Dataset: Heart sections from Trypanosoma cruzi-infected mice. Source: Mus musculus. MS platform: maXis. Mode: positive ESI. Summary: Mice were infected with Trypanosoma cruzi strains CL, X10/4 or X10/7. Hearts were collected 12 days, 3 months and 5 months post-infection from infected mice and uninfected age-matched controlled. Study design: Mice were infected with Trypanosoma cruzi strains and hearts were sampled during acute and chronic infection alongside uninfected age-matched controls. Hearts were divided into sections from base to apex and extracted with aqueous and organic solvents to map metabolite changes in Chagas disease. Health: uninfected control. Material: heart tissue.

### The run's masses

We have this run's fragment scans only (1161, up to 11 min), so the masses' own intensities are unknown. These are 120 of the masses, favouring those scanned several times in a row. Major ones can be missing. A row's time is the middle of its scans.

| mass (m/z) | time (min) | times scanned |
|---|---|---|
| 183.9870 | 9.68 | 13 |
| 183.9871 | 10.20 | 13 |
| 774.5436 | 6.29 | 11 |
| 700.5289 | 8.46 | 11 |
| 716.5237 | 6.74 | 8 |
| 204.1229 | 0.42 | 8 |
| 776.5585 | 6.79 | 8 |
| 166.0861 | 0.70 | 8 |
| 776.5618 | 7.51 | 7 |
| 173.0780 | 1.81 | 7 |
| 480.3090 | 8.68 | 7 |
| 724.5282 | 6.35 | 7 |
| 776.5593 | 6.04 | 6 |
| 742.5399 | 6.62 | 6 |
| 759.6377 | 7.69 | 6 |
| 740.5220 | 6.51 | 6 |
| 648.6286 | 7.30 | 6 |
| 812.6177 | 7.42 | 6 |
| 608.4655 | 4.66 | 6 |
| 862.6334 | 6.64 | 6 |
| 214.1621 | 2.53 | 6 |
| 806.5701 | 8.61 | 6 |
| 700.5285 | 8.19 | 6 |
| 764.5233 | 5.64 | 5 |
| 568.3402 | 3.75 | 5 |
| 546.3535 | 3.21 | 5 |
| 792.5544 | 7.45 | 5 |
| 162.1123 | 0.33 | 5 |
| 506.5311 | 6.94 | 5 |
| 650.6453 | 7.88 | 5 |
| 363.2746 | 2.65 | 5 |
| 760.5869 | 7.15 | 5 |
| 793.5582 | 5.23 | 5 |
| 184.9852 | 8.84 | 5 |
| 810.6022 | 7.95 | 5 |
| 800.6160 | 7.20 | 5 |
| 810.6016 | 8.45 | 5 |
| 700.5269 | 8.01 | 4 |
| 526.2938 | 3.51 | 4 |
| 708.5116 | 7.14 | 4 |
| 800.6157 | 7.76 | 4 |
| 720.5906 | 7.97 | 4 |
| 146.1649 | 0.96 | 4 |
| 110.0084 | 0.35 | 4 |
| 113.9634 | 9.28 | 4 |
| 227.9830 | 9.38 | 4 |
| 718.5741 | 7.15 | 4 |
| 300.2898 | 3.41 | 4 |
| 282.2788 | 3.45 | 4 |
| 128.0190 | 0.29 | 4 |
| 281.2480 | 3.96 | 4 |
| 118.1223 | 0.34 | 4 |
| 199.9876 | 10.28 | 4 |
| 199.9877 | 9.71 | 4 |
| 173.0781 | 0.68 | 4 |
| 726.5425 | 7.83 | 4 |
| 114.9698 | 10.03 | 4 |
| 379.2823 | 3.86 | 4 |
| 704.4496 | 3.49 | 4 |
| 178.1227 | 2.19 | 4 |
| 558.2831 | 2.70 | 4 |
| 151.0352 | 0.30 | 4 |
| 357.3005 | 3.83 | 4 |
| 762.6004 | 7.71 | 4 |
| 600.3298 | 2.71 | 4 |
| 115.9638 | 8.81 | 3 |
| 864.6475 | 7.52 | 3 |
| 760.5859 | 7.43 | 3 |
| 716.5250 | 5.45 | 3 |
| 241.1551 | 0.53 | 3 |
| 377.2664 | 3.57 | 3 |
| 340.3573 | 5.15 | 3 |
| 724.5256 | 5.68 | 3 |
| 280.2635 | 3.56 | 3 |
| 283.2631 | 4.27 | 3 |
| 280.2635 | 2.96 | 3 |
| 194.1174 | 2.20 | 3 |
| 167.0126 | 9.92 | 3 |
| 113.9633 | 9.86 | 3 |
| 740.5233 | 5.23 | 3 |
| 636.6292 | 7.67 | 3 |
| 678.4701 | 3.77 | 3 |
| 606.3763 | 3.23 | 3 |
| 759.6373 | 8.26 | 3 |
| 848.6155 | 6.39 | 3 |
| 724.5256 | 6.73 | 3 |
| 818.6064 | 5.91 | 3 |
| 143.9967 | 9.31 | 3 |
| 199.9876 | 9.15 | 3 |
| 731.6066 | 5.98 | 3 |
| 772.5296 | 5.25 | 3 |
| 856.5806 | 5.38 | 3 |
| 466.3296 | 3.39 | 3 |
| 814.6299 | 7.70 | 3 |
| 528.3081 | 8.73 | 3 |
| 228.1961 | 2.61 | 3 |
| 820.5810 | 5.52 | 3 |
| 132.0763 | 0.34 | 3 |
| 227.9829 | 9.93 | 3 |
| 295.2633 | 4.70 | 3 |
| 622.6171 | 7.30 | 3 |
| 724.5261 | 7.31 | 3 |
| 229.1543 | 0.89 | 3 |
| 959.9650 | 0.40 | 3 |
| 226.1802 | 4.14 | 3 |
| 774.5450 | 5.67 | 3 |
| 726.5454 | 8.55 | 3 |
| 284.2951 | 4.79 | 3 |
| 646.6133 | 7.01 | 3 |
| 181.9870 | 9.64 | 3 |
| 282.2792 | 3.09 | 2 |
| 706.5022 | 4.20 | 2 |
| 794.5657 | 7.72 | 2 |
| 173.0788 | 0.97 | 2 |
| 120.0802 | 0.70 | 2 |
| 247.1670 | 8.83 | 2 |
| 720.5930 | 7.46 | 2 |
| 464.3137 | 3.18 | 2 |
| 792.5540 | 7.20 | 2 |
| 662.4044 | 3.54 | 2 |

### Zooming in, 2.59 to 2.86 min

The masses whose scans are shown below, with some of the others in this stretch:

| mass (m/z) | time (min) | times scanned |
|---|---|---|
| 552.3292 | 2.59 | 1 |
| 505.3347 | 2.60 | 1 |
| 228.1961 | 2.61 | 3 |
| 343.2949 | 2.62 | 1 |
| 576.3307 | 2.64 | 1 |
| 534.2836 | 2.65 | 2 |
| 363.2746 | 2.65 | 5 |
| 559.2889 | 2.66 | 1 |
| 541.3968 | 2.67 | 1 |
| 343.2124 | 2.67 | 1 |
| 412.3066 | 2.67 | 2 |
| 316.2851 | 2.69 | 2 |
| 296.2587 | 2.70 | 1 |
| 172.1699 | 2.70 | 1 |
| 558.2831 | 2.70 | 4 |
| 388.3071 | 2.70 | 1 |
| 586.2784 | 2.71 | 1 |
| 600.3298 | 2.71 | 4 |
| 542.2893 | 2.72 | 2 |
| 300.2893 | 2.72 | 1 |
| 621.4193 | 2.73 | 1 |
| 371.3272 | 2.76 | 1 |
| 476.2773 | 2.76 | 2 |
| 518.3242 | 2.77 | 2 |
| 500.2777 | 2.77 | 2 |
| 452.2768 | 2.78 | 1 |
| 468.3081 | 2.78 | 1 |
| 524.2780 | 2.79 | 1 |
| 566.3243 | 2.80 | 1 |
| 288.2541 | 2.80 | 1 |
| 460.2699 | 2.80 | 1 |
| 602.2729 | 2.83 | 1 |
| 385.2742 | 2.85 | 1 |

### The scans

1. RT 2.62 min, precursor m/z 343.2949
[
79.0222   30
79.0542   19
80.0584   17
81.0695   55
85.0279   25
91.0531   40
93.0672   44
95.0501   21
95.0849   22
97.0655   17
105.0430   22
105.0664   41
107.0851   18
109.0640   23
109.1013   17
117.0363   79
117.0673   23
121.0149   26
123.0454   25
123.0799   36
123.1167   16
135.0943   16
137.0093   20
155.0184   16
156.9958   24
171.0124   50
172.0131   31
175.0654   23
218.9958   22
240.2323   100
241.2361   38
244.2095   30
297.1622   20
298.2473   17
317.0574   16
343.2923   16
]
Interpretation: Tentative composition C19H39N2O3+. A better scan would help confirm this.

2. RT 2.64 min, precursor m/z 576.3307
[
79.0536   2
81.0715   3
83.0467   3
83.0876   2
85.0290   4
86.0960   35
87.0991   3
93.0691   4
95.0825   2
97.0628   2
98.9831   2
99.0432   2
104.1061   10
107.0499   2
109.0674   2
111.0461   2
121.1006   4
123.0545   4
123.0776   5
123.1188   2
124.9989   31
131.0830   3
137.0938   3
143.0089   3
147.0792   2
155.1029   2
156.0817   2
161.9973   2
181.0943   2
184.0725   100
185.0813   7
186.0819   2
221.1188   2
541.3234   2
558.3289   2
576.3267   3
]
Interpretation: Ion C28H51NO9P+, likely [M+H]+ of C28H50NO9P; structure open. (p = 0.90). Class: Glycerophospholipids.
Annotated peaks: 576.3267 = C28H51NO9P+ (precursor) | 185.0813 = C9H13O4+ | 104.1061 = C5H14NO+ | 93.0691 = C7H9+ | 86.0960 = C5H12N+

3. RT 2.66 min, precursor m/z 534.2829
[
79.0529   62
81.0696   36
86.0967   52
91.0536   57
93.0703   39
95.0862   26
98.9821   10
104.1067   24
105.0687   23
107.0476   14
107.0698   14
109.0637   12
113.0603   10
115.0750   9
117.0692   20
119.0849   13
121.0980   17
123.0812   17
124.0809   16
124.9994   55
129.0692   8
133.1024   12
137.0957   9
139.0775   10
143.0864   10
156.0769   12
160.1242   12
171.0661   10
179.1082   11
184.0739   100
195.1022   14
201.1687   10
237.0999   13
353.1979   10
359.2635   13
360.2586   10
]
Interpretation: Formula candidates: C25H45NO9P+, score 0.48. Fragments with one fitting formula: 129.0692 C10H9+, 123.0812 C8H11O+, 119.0849 C9H11+, 117.0692 C9H9+, 113.0603 C6H9O2+, 107.0698 C4H11O3+, 104.1067 C5H14NO+, 95.0862 C7H11+, 93.0703 C7H9+, 91.0536 C7H7+, 86.0967 C5H12N+, 81.0696 C6H9+. Commonly read as 104.1067 (choline), 91.0536 (benzyl or tropylium), though other structures fit.

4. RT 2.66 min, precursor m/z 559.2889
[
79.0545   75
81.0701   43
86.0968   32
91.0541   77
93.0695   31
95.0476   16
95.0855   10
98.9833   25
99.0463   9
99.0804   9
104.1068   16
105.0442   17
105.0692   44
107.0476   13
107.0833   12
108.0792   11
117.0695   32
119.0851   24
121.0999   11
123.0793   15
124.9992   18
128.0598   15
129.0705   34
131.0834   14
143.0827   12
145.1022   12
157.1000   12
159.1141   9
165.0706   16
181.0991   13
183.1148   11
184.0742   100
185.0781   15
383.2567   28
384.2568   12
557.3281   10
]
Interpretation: Losses from the precursor: C6H8O6 to 383.2567. Fragments with one fitting formula: 129.0705 C10H9+, 119.0851 C9H11+, 117.0695 C9H9+, 105.0692 C8H9+, 105.0442 C6H5N2+, 104.1068 C5H14NO+, 95.0855 C7H11+, 93.0695 C7H9+, 91.0541 C7H7+, 86.0968 C5H12N+, 81.0701 C6H9+, 79.0545 C6H7+. Commonly read as 104.1068 (choline), 91.0541 (benzyl or tropylium), though other structures fit.

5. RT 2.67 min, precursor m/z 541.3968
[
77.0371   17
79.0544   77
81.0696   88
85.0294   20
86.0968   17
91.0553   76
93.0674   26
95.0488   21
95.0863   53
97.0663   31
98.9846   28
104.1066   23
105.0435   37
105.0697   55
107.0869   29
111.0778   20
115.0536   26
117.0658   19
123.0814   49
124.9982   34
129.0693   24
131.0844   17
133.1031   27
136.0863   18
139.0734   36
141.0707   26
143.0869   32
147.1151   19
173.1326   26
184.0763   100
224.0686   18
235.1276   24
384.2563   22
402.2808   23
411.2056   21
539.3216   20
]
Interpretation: Fragments with one fitting formula: 173.1326 C13H17+, 129.0693 C10H9+, 115.0536 C9H7+, 105.0697 C8H9+, 104.1066 C5H14NO+, 95.0863 C7H11+, 86.0968 C5H12N+, 81.0696 C6H9+, 79.0544 C6H7+. Commonly read as 104.1066 (choline), 86.0968 (leucine or isoleucine immonium), though other structures fit.

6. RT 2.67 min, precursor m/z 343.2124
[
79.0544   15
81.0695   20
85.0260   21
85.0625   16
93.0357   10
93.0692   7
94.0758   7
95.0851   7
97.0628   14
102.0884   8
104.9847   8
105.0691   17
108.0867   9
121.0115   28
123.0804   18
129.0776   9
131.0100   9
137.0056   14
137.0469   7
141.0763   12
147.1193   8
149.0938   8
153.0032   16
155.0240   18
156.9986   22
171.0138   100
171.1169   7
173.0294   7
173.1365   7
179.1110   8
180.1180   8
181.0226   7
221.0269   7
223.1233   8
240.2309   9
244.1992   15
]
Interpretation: Fragments with one fitting formula: 171.1169 C13H15+, 105.0691 C8H9+, 95.0851 C7H11+, 93.0692 C7H9+, 81.0695 C6H9+, 79.0544 C6H7+.

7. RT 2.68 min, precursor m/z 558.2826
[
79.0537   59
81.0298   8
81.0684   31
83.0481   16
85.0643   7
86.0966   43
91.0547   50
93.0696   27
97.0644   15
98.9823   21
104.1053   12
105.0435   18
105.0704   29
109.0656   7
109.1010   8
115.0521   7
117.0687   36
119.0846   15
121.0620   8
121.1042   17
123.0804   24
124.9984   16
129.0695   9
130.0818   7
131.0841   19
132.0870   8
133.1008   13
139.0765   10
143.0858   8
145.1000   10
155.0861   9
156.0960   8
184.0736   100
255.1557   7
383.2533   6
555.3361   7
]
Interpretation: Fragments with one fitting formula: 155.0861 C12H11+, 143.0858 C11H11+, 133.1008 C10H13+, 129.0695 C10H9+, 109.1010 C8H13+, 109.0656 C7H9O+, 105.0704 C8H9+, 104.1053 C5H14NO+, 93.0696 C7H9+, 91.0547 C7H7+, 86.0966 C5H12N+, 79.0537 C6H7+. Commonly read as 91.0547 (benzyl or tropylium), though other structures fit.

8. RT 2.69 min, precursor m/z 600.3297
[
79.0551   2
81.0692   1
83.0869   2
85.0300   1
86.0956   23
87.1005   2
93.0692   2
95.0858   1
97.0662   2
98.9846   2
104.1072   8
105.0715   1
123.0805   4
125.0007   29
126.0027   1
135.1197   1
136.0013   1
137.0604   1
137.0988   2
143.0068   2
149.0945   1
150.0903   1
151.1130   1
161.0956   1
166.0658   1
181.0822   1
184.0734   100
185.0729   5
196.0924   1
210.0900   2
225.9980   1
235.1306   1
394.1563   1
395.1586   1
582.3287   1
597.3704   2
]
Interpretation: The ion is C30H51NO9P+. (p = 0.92). Class: Glycerophospholipids. A better scan would help confirm this.
Annotated peaks: 123.0805 = C8H11O+ | 104.1072 = C5H14NO+ | 86.0956 = C5H12N+

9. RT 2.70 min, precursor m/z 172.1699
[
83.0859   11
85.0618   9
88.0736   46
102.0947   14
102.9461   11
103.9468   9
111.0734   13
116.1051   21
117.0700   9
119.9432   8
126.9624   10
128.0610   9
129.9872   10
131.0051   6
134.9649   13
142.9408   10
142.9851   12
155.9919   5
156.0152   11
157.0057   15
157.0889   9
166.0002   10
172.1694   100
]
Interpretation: Tentative composition C10H22NO+. Some main peaks are unassigned, so the spectrum may be mixed.

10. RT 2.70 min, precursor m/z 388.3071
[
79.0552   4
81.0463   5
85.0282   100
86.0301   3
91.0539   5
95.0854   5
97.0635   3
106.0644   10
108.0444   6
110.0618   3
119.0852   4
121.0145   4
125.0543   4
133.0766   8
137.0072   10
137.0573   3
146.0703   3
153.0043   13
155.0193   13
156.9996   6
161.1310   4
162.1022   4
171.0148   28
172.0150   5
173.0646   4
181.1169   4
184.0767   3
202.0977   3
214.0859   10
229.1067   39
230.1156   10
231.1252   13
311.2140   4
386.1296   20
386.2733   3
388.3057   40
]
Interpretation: Tentative composition C21H42NO5+. A better scan would help confirm this.

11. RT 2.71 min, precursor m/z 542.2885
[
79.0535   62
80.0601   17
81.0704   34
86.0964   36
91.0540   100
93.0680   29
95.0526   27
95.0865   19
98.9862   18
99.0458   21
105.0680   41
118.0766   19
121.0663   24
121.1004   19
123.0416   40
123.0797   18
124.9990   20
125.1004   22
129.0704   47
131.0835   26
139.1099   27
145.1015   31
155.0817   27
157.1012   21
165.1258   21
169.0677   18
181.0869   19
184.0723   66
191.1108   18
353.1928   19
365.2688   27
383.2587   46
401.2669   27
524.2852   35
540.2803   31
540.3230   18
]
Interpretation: Losses from the precursor: C2H8NO4P to 401.2669. Fragments with one fitting formula: 157.1012 C12H13+, 145.1015 C11H13+, 129.0704 C10H9+, 121.1004 C9H13+, 95.0865 C7H11+, 91.0540 C7H7+, 86.0964 C5H12N+, 81.0704 C6H9+. Commonly read as 91.0540 (benzyl or tropylium), though other structures fit.

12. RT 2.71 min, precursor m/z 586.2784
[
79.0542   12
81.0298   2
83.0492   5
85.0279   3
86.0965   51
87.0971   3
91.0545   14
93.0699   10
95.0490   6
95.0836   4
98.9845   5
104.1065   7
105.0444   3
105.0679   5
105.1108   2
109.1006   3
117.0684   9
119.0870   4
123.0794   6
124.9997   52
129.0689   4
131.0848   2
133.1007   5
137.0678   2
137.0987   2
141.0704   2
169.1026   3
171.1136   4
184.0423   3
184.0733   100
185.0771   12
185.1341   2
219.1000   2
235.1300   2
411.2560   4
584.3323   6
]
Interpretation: Fragments with one fitting formula: 104.1065 C5H14NO+, 93.0699 C7H9+, 91.0545 C7H7+, 86.0965 C5H12N+, 79.0542 C6H7+.

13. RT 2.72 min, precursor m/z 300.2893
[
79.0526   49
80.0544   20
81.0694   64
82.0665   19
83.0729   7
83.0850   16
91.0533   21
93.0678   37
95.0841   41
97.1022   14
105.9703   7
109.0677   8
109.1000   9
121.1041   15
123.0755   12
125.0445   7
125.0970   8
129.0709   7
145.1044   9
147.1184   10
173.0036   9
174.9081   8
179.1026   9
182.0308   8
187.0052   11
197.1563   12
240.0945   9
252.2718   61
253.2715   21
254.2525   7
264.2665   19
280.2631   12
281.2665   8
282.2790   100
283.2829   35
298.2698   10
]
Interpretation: The ion is C18H38NO2+. A better scan would help confirm this.

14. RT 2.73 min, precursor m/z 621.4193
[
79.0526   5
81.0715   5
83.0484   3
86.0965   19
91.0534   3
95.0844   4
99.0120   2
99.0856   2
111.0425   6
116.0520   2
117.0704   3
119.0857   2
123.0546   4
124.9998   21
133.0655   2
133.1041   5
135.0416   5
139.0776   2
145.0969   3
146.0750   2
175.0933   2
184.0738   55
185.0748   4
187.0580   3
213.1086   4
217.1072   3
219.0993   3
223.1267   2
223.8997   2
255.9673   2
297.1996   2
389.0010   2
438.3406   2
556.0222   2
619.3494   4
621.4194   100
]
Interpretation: Fragments with one fitting formula: 117.0704 C9H9+, 86.0965 C5H12N+.

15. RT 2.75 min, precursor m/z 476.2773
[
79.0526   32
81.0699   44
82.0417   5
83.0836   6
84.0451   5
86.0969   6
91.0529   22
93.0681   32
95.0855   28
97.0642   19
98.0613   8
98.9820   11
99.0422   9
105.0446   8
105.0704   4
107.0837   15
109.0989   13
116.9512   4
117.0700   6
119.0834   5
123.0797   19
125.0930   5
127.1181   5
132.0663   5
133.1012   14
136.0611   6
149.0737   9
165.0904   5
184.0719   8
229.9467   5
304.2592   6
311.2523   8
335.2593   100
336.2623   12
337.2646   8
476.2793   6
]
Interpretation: Tentative composition C23H43NO7P+. (p = 0.74). Class: Glycerophospholipids.
Annotated peaks: 476.2793 = C23H43NO7P+ (precursor) | 335.2593 = C21H35O3+ | 165.0904 = C10H13O2+ | 136.0611 = C4H10NO4+ | 133.1012 = C10H13+ | 132.0663 = C5H10NO3+ | 123.0797 = C8H11O+ | 117.0700 = C9H9+ | 105.0704 = C8H9+ | 97.0642 = C6H9O+ | 95.0855 = C7H11+ | 91.0529 = C7H7+ | 86.0969 = C5H12N+ | 84.0451 = C4H6NO+ | 81.0699 = C6H9+

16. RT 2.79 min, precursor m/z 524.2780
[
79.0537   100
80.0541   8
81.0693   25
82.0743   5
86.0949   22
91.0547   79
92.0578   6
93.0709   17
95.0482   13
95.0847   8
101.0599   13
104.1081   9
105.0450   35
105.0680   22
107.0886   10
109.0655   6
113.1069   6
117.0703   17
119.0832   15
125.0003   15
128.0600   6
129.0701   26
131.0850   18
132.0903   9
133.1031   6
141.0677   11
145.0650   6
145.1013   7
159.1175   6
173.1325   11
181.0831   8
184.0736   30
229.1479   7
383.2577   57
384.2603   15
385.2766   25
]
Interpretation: Formula candidates: C25H44NNaO7P+, score 0.14. Losses from the precursor: C2H8NO4P to 383.2577. Fragments with one fitting formula: 173.1325 C13H17+, 159.1175 C12H15+, 145.1013 C11H13+, 131.0850 C10H11+, 129.0701 C10H9+, 117.0703 C9H9+, 113.1069 C6H13N2+, 109.0655 C7H9O+, 91.0547 C7H7+, 86.0949 C5H12N+, 81.0693 C6H9+, 79.0537 C6H7+. Commonly read as 91.0547 (benzyl or tropylium), though other structures fit.

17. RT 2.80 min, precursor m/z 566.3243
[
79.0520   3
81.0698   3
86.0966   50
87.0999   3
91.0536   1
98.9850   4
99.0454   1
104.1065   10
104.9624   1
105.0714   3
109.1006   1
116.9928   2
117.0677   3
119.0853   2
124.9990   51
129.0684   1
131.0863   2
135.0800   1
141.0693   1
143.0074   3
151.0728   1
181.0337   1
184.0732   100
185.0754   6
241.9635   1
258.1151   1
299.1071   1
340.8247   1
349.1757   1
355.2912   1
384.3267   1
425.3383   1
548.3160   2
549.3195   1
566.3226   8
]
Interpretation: Level 3: related to LPC 22:6, with -H2 (-2.0157 Da). Formula C30H48NO7P, [M+H]+. The scaffold is a hypothesis.
Annotated peaks: 566.3226 = C30H49NO7P+ (precursor) | 548.3160 = C30H47NO6P+ (loss of H2O) | 131.0863 = C10H11+ | 104.1065 = C5H14NO+ | 98.9850 = H4O4P+ | 86.0966 = C5H12N+

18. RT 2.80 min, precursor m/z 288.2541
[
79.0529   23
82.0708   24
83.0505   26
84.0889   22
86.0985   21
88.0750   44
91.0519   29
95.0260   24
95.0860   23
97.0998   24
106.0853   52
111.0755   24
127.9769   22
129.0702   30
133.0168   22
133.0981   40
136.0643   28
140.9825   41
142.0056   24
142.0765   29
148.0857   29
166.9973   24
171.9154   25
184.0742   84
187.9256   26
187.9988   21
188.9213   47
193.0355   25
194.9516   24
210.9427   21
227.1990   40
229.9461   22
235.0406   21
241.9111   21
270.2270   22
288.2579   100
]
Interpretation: Fragments with one fitting formula: 106.0853 C4H12NO2+, 97.0998 C7H13+, 88.0750 C4H10NO+.

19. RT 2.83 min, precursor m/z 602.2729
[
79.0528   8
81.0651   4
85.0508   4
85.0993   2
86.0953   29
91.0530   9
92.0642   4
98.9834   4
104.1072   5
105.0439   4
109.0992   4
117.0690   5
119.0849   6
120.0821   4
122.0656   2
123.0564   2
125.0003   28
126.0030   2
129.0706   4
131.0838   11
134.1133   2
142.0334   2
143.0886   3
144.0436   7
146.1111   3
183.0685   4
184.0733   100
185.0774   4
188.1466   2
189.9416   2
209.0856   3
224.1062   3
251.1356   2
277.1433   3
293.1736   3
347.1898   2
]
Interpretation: Fragments with one fitting formula: 119.0849 C9H11+, 86.0953 C5H12N+.

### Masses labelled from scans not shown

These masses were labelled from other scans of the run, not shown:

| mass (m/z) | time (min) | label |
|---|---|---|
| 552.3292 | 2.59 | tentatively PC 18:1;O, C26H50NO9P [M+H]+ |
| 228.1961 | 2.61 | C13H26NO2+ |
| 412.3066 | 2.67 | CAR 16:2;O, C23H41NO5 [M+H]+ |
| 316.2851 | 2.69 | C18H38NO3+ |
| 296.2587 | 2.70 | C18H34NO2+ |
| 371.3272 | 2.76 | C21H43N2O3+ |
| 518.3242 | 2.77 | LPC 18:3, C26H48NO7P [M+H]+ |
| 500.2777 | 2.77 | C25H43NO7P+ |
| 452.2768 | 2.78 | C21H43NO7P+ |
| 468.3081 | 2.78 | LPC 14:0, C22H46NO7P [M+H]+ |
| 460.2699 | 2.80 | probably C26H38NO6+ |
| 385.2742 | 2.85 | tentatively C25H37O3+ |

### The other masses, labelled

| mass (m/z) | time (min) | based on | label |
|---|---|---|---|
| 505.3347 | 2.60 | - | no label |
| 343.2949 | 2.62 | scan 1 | tentatively C19H39N2O3+ |
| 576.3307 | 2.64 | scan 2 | probably C28H50NO9P [M+H]+ |
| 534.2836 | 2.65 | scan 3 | no label |
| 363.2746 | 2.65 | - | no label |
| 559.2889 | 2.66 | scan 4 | no label |
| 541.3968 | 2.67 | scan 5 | no label |
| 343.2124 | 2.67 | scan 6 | no label |
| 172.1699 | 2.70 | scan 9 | tentatively C10H22NO+ (the spectrum may be mixed) |
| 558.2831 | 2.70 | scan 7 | no label |
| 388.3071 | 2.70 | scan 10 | tentatively C21H42NO5+ |
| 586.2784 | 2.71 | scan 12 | no label |
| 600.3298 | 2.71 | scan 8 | probably C30H51NO9P+ |
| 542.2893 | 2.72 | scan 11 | no label |
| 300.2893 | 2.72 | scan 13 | probably C18H38NO2+ |
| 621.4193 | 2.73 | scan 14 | no label |
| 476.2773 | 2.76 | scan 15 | tentatively C23H43NO7P+ |
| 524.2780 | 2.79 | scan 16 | no label |
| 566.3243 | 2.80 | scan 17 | probably C30H48NO7P [M+H]+ |
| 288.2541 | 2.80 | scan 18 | no label |
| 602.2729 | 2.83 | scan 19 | no label |